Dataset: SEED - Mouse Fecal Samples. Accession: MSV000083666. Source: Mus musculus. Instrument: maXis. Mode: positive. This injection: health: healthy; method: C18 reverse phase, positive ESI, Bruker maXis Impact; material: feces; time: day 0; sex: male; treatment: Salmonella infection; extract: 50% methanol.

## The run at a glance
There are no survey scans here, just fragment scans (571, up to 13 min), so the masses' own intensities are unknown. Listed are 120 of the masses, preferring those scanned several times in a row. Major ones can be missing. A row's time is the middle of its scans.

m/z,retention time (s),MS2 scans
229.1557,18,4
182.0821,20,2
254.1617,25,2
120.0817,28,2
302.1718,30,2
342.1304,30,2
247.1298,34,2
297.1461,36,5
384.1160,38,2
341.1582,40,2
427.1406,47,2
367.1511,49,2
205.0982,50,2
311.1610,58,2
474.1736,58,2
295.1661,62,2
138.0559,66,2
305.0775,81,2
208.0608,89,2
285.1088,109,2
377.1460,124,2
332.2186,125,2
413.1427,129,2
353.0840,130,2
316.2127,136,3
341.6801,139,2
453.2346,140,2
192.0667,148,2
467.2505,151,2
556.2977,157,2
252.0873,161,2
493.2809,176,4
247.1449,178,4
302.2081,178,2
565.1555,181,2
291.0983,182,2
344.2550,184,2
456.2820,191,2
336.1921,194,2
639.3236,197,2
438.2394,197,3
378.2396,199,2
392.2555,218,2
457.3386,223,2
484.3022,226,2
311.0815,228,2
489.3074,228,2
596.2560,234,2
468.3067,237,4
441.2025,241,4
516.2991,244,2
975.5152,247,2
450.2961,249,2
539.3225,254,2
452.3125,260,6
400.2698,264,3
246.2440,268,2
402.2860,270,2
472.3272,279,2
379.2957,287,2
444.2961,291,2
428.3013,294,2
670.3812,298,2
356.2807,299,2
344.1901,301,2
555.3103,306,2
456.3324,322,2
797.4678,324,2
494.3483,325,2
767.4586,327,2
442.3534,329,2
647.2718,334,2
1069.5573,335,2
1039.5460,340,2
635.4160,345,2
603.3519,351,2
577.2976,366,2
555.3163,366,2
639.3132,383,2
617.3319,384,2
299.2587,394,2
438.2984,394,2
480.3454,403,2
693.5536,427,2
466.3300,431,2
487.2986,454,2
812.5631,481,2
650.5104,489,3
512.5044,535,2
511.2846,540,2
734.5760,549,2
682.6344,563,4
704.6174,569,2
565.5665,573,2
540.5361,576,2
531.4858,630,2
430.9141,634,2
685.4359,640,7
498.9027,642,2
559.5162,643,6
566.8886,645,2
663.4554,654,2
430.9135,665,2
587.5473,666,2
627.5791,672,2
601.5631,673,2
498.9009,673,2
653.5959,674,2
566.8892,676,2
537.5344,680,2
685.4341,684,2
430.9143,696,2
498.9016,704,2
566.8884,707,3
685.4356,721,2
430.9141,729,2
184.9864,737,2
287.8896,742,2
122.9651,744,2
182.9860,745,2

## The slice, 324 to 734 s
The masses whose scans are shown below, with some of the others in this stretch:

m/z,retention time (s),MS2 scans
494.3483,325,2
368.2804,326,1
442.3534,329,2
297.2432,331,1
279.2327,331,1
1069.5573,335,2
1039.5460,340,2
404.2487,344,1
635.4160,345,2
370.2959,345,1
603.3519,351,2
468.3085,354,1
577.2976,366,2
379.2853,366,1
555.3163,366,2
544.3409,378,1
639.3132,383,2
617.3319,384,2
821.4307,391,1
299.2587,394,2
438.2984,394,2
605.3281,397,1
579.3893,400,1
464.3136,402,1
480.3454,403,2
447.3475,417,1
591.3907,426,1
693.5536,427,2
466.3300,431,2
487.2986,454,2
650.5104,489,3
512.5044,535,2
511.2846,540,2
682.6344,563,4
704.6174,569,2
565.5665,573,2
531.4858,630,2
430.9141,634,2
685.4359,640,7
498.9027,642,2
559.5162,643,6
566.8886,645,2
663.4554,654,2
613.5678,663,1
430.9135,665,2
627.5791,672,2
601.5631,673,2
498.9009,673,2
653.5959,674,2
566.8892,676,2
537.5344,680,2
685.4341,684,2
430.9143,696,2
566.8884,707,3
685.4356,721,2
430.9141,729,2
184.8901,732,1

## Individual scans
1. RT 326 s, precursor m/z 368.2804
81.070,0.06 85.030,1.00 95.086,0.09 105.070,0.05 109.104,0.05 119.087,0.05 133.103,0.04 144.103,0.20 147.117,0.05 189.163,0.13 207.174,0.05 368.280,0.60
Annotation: Ion formula C21H38NO4+; adduct and structure open. (p = 1.00). Likely class: Fatty Acyls.
Peak assignments: 81.070: C6H9+; 85.030: C4H5O2+; 95.086: C7H11+; 105.070: C8H9+; 133.103: C10H13+; 144.103: C7H14NO2+; 147.117: C11H15+; 207.174: C14H23O+; 368.280: C21H38NO4+ precursor

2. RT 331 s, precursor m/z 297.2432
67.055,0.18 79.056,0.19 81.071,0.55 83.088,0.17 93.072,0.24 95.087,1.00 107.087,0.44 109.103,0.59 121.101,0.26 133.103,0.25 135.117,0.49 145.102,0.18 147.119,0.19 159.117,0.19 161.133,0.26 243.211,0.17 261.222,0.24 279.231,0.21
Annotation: Ion formula C18H33O3+; adduct and structure open. (p = 1.00).
Peak assignments: 67.055: C5H7+; 95.087: C7H11+; 107.087: C8H11+; 109.103: C8H13+; 135.117: C10H15+; 145.102: C11H13+; 161.133: C12H17+; 243.211: C18H27+ (loss of 3 H2O); 261.222: C18H29O+ (loss of 2 H2O)

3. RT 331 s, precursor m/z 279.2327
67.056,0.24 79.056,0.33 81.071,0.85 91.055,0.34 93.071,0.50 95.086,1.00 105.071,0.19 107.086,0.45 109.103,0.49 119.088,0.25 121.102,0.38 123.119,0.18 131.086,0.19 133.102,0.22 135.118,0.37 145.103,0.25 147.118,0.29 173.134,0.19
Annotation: Ion formula C18H31O2+; adduct and structure open. (p = 1.00). Likely class: Fatty Acyls.
Peak assignments: 81.071: C6H9+; 91.055: C7H7+; 93.071: C7H9+; 95.086: C7H11+; 105.071: C8H9+; 107.086: C8H11+; 109.103: C8H13+; 121.102: C9H13+; 131.086: C10H11+; 133.102: C10H13+; 135.118: C10H15+; 145.103: C11H13+; 147.118: C11H15+

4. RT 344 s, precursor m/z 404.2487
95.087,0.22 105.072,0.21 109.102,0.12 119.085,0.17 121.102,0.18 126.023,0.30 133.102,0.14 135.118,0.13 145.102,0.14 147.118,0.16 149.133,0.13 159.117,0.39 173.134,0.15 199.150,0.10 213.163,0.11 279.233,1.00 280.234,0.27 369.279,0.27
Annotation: Formula only (level 4): ion C20H38NO5S+; adduct uncertain.
Peak assignments: 109.102: C8H13+; 121.102: C9H13+; 126.023: C2H8NO3S+; 133.102: C10H13+; 135.118: C10H15+; 145.102: C11H13+; 147.118: C11H15+; 149.133: C11H17+; 159.117: C12H15+; 173.134: C13H17+; 199.150: C15H19+; 279.233: C18H31O2+

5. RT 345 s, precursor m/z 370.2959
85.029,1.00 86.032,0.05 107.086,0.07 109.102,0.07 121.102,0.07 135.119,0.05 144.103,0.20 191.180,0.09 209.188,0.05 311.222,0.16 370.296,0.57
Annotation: Lipid: CAR 14:1 (C21H39NO4, [M+H]+).
Peak assignments: 85.029: C4H5O2+; 107.086: C8H11+; 109.102: C8H13+; 121.102: C9H13+; 144.103: C7H14NO2+; 191.180: C14H23+; 311.222: C18H31O4+ (loss of C3H9N); 370.296: C21H40NO4+ precursor

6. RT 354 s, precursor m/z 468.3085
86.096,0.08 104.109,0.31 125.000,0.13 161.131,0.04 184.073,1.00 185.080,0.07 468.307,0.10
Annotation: [M+H]+ of LPC 14:0, C22H46NO7P (rule-based lipid annotation).
Peak assignments: 86.096: C5H12N+; 125.000: C2H6O4P+; 184.073: C5H15NO4P+; 468.307: C22H47NO7P+ precursor

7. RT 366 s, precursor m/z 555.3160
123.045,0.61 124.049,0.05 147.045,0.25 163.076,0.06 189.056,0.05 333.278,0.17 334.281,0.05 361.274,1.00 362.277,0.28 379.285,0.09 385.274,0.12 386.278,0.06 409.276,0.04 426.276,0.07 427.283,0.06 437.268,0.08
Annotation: Ion C29H47O10+, likely [M+H]+ of C29H46O10; structure open. (p = 0.95).
Peak assignments: 123.045: C7H7O2+; 147.045: C9H7O2+; 163.076: C10H11O2+; 189.056: C11H9O3+; 361.274: C23H37O3+; 379.285: C23H39O4+; 385.274: C25H37O3+; 409.276: C27H37O3+

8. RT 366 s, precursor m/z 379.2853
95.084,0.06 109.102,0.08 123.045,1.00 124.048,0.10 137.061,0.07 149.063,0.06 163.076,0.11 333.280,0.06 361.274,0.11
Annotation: Ion formula C23H39O4+; adduct and structure open. (p = 0.93).
Peak assignments: 109.102: C8H13+; 123.045: C7H7O2+; 137.061: C8H9O2+; 163.076: C10H11O2+; 333.280: C22H37O2+ (loss of CH2O2); 361.274: C23H37O3+ (loss of H2O)

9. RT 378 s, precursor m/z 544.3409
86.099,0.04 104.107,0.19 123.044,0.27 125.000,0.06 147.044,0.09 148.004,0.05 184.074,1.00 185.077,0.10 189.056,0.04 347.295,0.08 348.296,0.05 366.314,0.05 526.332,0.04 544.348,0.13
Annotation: lysophosphatidylcholine; LPC 20:4; C28H50NO7P; [M+H]+.
Peak assignments: 104.107: C5H14NO+; 123.044: C7H7O2+; 125.000: C2H6O4P+; 184.074: C5H15NO4P+; 189.056: C11H9O3+; 347.295: C23H39O2+; 366.314: C19H45NO3P+; 526.332: C28H49NO6P+ (loss of H2O); 544.348: C28H51NO7P+ precursor

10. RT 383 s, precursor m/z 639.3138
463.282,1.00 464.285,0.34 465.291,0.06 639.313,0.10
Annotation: Ion C34H48NaO10+, likely [M+Na]+ of C34H48O10; structure open. (p = 0.99).
Peak assignments: 463.282: C28H40NaO4+; 639.313: C34H48NaO10+ precursor

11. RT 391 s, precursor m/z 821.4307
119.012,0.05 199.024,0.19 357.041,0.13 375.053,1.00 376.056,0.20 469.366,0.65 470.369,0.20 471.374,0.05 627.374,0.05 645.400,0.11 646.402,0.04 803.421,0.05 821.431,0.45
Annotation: Ion formula probably C41H66NaO15+. (p = 0.85).
Peak assignments: 119.012: C5H4NaO2+; 199.024: C8H7O6+; 469.366: C29H50NaO3+; 645.400: C35H58NaO9+; 803.421: C41H64NaO14+ (loss of H2O); 821.431: C41H66NaO15+ precursor

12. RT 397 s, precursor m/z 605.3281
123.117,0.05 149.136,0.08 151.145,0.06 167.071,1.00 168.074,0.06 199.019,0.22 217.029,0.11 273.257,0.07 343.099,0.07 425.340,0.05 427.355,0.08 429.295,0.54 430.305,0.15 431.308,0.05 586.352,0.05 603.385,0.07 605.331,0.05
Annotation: Losses from the precursor: C6H8O6 to 429.295. Fragments with one fitting formula: 123.117 C9H15+. No confident formula. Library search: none.

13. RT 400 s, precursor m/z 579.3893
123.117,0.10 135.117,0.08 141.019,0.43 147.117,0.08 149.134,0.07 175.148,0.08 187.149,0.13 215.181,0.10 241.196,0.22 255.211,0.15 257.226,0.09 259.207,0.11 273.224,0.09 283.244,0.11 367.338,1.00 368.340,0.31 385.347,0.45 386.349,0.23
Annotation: Ion formula C33H55O8+; adduct and structure open. (p = 0.99). Likely class: Steroids and steroid derivatives.
Peak assignments: 123.117: C9H15+; 135.117: C10H15+; 141.019: C6H5O4+; 147.117: C11H15+; 149.134: C11H17+; 175.148: C13H19+; 187.149: C14H19+; 215.181: C16H23+; 241.196: C18H25+; 255.211: C19H27+; 257.226: C19H29+; 259.207: C18H27O+; 283.244: C21H31+; 367.338: C27H43+; 385.347: C27H45O+

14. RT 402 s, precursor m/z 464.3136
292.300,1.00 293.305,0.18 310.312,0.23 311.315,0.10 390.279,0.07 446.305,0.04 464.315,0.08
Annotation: Lipid LPE O-18:2 (C23H46NO6P, [M+H]+), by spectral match. (ether lysophosphatidylethanolamine).
Peak assignments: 292.300: C20H38N+; 310.312: C20H40NO+; 390.279: C20H41NO4P+ (loss of C3H6O2); 446.305: C23H45NO5P+ (loss of H2O); 464.315: C23H47NO6P+ precursor

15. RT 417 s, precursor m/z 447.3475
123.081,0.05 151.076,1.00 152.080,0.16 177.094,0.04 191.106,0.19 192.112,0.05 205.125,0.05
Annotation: Ion formula probably C28H47O4+. This spectrum alone may not be enough to confirm it. (p = 0.80).
Peak assignments: 123.081: C8H11O+; 151.076: C9H11O2+
Possible structures for C28H46O4 [M+H]+ (probability): 13'-Carboxy-gamma-tocopherol, Cc1c(O)cc2c(c1C)OC(C)(CCCC(C)CCCC(C)CCCC(C)C(=O)O)CC2, p=0.40; CC1=C(C)C(=O)C(CCC(C)CCCC(C)CCCC(C)CCCC(C)C(=O)O)=CC1=O, p=0.05; not listed, p=0.55

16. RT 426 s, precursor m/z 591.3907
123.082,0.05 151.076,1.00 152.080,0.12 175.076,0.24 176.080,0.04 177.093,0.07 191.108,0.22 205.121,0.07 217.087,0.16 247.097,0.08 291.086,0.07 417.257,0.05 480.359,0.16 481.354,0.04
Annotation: Ion formula C34H55O8+; adduct and structure open. (p = 0.95). Likely class: Prenol lipids.
Peak assignments: 123.082: C8H11O+; 151.076: C9H11O2+; 175.076: C11H11O2+; 191.108: C12H15O2+; 217.087: C13H13O3+; 247.097: C14H15O4+; 291.086: C15H15O6+; 480.359: C32H48O3+•; 481.354: C28H49O6+

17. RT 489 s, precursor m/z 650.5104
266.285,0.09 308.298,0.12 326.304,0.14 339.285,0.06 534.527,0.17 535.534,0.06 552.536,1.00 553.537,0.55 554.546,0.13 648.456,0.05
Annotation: A weak lead: CerP 35:0;O3, C35H72NO7P, [M+H]+. (p = 0.67).
Peak assignments: 266.285: C18H36N+; 308.298: C20H38NO+; 552.536: C35H70NO3+ (loss of H3PO4)

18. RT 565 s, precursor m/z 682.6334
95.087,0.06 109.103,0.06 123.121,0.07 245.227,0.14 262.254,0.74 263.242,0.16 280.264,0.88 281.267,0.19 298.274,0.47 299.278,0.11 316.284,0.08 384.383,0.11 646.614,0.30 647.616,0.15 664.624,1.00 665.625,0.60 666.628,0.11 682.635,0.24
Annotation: Ion C42H84NO5+, likely [M+H]+ of C42H83NO5; structure open. (p = 0.98). Likely class: Sphingolipids.
Peak assignments: 245.227: C18H29+; 262.254: C18H32N+; 280.264: C18H34NO+; 298.274: C18H36NO2+; 384.383: C24H50NO2+; 646.614: C42H80NO3+ (loss of 2 H2O); 664.624: C42H82NO4+ (loss of H2O); 682.635: C42H84NO5+ precursor

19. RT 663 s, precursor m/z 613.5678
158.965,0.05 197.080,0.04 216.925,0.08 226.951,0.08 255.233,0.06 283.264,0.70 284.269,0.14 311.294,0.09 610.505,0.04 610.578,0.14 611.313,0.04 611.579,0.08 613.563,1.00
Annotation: Ranked ion formulas (unconfirmed): C40H73N2O2+, score 0.08. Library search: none.

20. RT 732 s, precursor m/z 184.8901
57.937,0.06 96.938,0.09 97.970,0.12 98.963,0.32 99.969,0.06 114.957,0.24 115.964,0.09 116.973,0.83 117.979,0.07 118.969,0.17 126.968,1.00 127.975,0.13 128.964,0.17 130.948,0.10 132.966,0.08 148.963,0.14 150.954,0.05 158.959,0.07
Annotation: Reads as inorganic or metal-containing ion. (p = 0.80)

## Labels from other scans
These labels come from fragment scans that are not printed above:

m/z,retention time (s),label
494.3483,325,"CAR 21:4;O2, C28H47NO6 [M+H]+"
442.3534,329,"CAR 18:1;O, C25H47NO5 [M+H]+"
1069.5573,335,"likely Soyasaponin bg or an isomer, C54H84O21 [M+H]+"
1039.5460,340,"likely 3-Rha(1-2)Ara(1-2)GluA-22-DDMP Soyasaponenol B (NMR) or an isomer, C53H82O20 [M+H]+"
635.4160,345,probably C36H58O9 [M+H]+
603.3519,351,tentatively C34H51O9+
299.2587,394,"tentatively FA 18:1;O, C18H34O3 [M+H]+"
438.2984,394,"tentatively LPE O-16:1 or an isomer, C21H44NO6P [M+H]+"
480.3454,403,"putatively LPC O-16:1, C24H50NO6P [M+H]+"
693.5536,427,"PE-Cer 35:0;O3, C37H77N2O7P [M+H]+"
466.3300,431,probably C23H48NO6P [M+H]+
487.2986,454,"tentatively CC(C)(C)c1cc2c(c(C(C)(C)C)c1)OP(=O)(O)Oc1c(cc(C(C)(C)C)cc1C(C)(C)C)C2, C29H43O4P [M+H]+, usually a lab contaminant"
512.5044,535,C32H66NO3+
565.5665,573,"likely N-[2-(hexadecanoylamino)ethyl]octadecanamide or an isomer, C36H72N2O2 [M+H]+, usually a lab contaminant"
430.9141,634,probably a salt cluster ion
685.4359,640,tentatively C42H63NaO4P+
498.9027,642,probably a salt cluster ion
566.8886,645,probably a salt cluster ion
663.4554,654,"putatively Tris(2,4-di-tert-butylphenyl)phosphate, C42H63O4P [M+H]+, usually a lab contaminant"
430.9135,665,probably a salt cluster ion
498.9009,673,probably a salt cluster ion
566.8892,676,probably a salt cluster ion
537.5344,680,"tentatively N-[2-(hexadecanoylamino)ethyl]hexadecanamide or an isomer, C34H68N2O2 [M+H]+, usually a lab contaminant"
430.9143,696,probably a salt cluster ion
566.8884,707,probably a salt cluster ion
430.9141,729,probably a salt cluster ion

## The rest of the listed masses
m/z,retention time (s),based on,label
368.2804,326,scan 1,C21H38NO4+
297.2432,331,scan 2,C18H33O3+
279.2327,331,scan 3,C18H31O2+
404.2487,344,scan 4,C20H38NO5S+
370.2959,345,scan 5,"CAR 14:1, C21H39NO4 [M+H]+"
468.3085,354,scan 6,"LPC 14:0, C22H46NO7P [M+H]+"
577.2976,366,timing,probably [M+Na]+ of the molecule that gives 555.3163 (C29H46O10)
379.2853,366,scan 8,C23H39O4+
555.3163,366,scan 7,probably C29H46O10 [M+H]+
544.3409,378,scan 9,"LPC 20:4, C28H50NO7P [M+H]+"
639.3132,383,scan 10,probably C34H48O10 [M+Na]+
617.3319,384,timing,probably [M+H]+ of the molecule that gives 639.3132 (C34H48O10)
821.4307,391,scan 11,tentatively C41H66NaO15+
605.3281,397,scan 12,unknown
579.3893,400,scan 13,C33H55O8+
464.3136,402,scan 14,"putatively LPE O-18:2, C23H46NO6P [M+H]+"
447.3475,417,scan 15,tentatively C28H47O4+
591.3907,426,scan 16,C34H55O8+
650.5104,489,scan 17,"tentatively CerP 35:0;O3, C35H72NO7P [M+H]+"
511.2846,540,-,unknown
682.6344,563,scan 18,probably C42H83NO5 [M+H]+
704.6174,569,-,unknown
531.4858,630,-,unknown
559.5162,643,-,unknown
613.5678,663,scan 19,unknown
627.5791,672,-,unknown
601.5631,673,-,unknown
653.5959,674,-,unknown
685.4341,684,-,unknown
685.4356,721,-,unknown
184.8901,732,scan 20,probably an inorganic or metal-containing ion

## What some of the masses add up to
- At 366 s, 2 masses probably come from one molecule, C29H46O10: 555.3163 [M+H]+ and 577.2976 [M+Na]+.
- At 383 s, 2 masses probably come from one molecule, C34H48O10: 639.3132 [M+Na]+ and 617.3319 [M+H]+.